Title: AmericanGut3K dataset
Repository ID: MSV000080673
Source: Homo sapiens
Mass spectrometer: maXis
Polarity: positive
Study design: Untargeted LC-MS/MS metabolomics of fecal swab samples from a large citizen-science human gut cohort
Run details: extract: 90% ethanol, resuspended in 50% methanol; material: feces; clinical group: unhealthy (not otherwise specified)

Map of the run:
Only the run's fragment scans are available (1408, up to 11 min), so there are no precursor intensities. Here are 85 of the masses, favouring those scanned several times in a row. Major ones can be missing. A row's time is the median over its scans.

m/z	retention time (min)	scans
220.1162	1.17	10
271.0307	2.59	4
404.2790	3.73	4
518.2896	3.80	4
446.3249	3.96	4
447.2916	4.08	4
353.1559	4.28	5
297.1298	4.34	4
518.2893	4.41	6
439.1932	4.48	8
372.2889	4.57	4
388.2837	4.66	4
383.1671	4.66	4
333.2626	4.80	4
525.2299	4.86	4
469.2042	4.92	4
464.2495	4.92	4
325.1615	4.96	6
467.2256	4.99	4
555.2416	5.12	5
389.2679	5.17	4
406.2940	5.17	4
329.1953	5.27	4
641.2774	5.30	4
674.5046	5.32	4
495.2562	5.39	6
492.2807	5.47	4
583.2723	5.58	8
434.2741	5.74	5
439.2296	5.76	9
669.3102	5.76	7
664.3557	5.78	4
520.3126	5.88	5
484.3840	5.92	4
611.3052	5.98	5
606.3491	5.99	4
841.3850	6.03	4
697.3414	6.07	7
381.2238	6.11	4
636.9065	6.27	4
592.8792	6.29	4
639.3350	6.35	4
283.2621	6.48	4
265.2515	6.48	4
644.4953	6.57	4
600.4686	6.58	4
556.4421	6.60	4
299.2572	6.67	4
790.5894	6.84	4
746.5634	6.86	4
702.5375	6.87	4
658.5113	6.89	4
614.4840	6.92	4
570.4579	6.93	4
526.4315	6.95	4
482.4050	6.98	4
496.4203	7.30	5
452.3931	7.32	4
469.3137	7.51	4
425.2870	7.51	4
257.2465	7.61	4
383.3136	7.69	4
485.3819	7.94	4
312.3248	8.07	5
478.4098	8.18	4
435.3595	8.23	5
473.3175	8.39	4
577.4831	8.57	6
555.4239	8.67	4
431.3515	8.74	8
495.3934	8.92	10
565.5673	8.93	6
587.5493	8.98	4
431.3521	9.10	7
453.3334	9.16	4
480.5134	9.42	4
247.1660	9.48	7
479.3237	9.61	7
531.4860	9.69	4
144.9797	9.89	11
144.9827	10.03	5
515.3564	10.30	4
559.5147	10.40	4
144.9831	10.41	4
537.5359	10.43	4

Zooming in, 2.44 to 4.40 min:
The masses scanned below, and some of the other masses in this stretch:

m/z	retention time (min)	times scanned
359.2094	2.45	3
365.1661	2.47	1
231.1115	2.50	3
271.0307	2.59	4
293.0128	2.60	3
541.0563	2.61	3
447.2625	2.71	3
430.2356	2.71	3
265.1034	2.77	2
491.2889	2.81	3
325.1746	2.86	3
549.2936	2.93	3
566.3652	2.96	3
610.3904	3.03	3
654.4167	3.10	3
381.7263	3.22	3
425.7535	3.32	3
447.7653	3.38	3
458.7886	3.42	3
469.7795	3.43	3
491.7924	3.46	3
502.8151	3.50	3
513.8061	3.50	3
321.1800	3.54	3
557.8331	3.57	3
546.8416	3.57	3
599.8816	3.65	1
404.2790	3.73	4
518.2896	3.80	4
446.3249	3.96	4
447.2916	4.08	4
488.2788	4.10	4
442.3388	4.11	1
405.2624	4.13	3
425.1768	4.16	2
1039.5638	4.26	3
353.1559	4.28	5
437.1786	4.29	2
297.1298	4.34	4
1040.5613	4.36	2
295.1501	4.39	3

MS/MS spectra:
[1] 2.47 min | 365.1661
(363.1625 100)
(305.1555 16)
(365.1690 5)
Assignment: Best ion formula, uncertain: C21H22N3O3+. The selected precursor is its M+1 isotope peak.

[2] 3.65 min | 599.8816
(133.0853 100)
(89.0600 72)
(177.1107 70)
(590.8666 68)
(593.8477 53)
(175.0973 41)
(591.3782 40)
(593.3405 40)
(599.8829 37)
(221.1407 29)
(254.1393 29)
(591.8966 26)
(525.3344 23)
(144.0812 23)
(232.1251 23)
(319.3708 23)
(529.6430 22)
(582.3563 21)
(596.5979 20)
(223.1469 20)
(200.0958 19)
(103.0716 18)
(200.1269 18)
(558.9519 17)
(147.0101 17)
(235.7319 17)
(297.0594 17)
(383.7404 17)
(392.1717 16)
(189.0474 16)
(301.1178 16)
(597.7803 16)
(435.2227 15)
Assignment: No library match. No formula scored well. Low-mass fragments fit 144.0812 C10H10N+, 89.0600 C4H9O2+. Possible markers: 89.0600 (polyethylene glycol unit).

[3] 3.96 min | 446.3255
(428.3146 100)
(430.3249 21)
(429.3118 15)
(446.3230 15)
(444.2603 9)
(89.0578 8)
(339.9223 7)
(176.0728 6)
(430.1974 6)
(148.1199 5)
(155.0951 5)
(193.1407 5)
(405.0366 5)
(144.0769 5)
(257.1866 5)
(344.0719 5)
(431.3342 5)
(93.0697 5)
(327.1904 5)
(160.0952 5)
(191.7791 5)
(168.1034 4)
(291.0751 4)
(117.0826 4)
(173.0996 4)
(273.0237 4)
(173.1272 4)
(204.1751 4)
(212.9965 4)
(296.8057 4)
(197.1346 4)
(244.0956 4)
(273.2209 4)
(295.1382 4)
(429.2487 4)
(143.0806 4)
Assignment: Best ion formula, uncertain: C27H44NO4+.
Peak formulas, by exact mass: 446.3230: C27H44NO4+ (precursor); 428.3146: C27H42NO3+; 204.1751: C14H22N+; 93.0697: C7H9+

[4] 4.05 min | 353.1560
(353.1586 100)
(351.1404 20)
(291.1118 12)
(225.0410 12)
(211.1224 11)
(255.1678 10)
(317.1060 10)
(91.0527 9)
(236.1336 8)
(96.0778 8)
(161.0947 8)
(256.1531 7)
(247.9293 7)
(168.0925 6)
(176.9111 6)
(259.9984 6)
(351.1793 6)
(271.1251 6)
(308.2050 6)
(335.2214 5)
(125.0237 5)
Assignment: Best ion formula, uncertain: C16H26NaO7+. A better scan would help confirm this.

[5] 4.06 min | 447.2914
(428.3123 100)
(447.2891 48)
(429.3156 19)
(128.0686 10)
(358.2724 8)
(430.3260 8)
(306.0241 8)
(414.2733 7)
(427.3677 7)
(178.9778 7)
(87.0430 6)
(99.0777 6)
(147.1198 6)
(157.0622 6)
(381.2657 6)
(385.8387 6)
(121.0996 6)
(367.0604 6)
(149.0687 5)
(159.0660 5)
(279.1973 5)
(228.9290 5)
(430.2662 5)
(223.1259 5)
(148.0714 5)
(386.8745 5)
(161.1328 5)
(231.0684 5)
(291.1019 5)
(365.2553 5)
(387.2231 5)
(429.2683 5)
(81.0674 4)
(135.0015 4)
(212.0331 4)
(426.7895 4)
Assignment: Best ion formula, uncertain: C21H44NaO8+. This ion alone may not settle the call. Some main peaks are unassigned, so the spectrum may be mixed.

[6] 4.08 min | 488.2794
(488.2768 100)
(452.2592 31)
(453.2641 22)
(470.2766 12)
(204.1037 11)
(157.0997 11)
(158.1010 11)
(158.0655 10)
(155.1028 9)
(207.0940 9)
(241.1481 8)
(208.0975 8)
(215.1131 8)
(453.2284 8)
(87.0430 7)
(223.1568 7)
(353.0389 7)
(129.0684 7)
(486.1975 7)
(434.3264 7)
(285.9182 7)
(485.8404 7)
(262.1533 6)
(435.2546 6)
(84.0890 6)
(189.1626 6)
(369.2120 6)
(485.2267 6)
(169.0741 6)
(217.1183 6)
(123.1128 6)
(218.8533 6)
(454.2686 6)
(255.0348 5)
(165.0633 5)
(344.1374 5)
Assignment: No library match. No formula scored well. Precursor loses 2 H2O to 452.2592. Low-mass fragments fit 87.0430 C4H7O2+.

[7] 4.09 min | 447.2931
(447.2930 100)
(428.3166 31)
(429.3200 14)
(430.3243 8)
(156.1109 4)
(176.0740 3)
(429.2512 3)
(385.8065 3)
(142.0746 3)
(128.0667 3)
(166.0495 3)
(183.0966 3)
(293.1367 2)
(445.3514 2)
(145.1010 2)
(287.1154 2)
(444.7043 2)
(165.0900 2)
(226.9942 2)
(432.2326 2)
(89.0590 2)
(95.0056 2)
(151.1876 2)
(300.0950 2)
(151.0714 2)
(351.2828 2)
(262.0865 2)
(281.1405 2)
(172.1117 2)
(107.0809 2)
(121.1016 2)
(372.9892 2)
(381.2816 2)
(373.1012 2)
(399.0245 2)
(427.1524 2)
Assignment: Best ion formula, uncertain: C21H44NaO8+. This ion alone may not settle the call.

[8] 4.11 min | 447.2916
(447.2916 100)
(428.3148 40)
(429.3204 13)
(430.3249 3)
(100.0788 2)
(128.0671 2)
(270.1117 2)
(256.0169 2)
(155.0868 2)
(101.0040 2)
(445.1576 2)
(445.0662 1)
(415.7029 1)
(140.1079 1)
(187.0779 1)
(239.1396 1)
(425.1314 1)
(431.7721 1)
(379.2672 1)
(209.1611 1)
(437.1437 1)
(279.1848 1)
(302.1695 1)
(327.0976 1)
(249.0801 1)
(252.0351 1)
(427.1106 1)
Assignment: Best ion formula, uncertain: C21H44NaO8+. This ion alone may not settle the call.

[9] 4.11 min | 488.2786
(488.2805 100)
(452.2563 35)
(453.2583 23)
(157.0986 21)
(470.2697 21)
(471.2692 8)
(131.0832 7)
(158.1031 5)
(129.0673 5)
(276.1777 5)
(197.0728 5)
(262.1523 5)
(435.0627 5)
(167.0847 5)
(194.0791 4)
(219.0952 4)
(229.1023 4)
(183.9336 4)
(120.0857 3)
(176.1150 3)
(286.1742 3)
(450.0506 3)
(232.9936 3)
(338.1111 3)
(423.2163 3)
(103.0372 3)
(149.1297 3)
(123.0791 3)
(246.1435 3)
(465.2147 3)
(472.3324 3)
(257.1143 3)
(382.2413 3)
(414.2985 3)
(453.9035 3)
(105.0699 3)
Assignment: Best ion formula, uncertain: C23H42N3O6S+.
Peak formulas, by exact mass: 488.2805: C23H42N3O6S+ (precursor); 470.2697: C23H40N3O5S+; 452.2563: C23H38N3O4S+; 382.2413: C21H36NO3S+; 286.1742: C13H24N3O4+; 276.1777: C17H26NS+; 257.1143: C11H17N2O5+; 246.1435: C10H20N3O4+; 219.0952: C12H15N2S+; 197.0728: C9H13N2OS+; 105.0699: C8H9+

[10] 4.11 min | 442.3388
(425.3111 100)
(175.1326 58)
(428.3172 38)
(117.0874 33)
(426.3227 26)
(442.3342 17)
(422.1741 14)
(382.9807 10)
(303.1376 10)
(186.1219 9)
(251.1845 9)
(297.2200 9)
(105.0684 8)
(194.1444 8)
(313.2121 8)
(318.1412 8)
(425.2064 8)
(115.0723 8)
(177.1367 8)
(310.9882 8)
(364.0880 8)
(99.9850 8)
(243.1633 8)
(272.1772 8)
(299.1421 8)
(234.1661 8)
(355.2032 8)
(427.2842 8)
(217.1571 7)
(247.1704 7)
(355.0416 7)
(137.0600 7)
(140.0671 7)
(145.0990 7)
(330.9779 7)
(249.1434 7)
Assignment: Tentatively PPG (7), CC(O)COC(C)COC(C)COC(C)COC(C)COC(C)COC(C)CO or a related isomer (C21H44O8, [M+NH4]+). A better scan would help confirm this.
Possible structures for C21H44O8 [M+NH4]+ (probability): 37% PPG (7), CC(O)COC(C)COC(C)COC(C)COC(C)COC(C)COC(C)CO; 5% CC(O)COCC(C)OCC(C)OCC(C)OCC(C)OCC(C)OCC(C)O; 58% other
Peak formulas, by exact mass: 442.3342: C21H48NO8+ (precursor); 425.3111: C21H45O8+; 251.1845: C12H27O5+; 217.1571: C15H21O+; 175.1326: C9H19O3+; 137.0600: C8H9O2+

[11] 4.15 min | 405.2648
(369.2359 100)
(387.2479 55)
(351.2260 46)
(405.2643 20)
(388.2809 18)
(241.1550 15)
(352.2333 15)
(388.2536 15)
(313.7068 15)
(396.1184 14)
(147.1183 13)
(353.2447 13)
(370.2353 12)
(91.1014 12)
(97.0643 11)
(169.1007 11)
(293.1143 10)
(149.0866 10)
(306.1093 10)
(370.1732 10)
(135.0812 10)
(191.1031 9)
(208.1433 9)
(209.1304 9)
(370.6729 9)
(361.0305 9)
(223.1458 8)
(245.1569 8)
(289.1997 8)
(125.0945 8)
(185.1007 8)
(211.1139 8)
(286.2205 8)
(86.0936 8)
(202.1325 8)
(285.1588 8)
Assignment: The ion is C24H37O5+. Some main peaks are unassigned, so the spectrum may be mixed.

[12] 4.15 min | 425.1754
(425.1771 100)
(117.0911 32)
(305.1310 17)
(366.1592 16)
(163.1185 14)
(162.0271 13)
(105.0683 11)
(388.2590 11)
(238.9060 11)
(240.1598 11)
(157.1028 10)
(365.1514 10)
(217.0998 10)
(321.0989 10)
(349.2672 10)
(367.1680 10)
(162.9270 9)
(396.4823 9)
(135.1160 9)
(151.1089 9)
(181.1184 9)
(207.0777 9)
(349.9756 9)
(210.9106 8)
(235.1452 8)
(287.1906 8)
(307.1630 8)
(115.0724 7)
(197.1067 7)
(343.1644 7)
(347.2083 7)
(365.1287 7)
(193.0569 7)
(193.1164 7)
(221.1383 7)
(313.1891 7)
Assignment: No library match. No formula scored well. Low-mass fragments fit 135.1160 C10H15+, 117.0911 C6H13O2+.

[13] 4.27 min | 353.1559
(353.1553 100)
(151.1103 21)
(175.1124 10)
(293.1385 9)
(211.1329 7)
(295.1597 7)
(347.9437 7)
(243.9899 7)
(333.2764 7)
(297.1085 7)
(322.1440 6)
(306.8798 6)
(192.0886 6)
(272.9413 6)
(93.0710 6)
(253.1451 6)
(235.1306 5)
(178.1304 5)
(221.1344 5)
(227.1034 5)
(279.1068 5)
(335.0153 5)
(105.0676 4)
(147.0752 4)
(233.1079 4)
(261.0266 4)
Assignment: Best ion formula, uncertain: C16H26NaO7+.

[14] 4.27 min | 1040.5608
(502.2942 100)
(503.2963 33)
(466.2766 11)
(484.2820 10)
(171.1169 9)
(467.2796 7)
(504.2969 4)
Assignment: Best ion formula, uncertain: C52H86N3O14S2+. This ion alone may not settle the call.
Peak formulas, by exact mass: 171.1169: C13H15+

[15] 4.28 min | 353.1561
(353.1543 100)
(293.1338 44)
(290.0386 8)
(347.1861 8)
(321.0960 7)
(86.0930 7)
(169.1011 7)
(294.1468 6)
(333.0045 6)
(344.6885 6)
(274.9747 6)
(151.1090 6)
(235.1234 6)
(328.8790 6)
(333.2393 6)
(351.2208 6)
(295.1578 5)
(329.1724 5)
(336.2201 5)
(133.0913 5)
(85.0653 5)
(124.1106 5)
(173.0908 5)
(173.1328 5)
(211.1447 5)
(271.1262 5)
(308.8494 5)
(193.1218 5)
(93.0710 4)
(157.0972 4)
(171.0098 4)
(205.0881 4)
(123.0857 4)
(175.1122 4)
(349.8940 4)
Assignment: Best ion formula, uncertain: C16H26NaO7+. A better scan would help confirm this.

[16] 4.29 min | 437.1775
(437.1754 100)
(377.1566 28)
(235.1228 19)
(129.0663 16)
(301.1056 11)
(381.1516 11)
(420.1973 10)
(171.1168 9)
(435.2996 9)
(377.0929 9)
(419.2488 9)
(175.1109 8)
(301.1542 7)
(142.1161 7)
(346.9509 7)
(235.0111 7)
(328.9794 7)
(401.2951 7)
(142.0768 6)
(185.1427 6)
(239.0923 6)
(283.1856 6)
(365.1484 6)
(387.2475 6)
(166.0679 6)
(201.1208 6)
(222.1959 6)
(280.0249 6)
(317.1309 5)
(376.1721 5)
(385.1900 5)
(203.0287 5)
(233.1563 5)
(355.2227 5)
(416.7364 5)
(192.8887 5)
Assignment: Best ion formula, uncertain: C20H30NaO9+.

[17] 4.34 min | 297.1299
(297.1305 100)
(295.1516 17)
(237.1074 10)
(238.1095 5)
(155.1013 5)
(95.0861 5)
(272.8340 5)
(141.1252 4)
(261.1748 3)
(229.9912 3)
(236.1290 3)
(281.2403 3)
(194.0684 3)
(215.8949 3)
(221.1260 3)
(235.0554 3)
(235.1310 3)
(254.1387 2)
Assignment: The ion is C13H22NaO6+. A better scan would help confirm this.

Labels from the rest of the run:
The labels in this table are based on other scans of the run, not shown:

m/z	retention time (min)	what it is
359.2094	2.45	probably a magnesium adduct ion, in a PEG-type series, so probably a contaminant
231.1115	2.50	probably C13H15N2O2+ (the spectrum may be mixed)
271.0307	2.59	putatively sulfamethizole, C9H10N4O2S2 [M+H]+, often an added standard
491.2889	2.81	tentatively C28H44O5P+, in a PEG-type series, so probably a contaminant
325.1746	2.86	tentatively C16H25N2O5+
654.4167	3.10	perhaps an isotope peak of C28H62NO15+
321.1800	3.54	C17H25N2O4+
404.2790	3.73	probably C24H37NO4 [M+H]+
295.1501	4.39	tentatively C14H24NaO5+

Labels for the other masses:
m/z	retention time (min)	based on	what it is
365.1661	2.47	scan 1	perhaps an isotope peak of C21H22N3O3+
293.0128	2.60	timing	probably [M+Na]+ of the molecule that gives 271.0307 (putatively sulfamethizole), often an added standard
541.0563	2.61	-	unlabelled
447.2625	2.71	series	likely a PEG-type polymer or detergent, in a series with steps of C2H4O
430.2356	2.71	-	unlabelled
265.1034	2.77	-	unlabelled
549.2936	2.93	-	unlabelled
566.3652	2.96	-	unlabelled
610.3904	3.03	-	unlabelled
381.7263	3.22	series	likely a PEG-type polymer or detergent, in a series with steps of C2H4O
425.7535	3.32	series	likely a PEG-type polymer or detergent, in a series with steps of C2H4O
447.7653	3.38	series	likely a PEG-type polymer or detergent, in a series with steps of C2H4O
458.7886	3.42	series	likely a PEG-type polymer or detergent, in a series with steps of C2H4O
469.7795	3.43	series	likely a PEG-type polymer or detergent, in a series with steps of C2H4O
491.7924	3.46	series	likely a PEG-type polymer or detergent, in a series with steps of C2H4O
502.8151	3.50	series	likely a PEG-type polymer or detergent, in a series with steps of C2H4O
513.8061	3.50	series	likely a PEG-type polymer or detergent, in a series with steps of C2H4O
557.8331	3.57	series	likely a PEG-type polymer or detergent, in a series with steps of C2H4O
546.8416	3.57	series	likely a PEG-type polymer or detergent, in a series with steps of C2H4O
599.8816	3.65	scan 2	unlabelled
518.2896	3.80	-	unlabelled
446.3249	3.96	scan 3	tentatively C27H44NO4+
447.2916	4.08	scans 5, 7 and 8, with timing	probably [M+Na]+ of the molecule that gives 442.3388 (tentatively PPG (7) or an isomer), usually a lab contaminant
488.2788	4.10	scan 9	tentatively C23H42N3O6S+
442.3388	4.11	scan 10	tentatively PPG (7) or an isomer, C21H44O8 [M+NH4]+, usually a lab contaminant
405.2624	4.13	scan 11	probably C24H37O5+ (the spectrum may be mixed)
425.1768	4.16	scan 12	unlabelled
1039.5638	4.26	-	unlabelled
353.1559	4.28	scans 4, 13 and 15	tentatively C16H26NaO7+
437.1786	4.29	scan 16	tentatively C20H30NaO9+
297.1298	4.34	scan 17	probably C13H22NaO6+
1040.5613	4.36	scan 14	tentatively C52H86N3O14S2+

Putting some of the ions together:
- At 2.59 min, 2 masses probably come from one molecule, putatively sulfamethizole (C9H10N4O2S2), often an added standard: 271.0307 [M+H]+ and 293.0128 [M+Na]+.
- At 4.11 min, 2 masses probably come from one molecule, tentatively PPG (7) or an isomer (C21H44O8), usually a lab contaminant: 442.3388 [M+NH4]+ and 447.2916 [M+Na]+.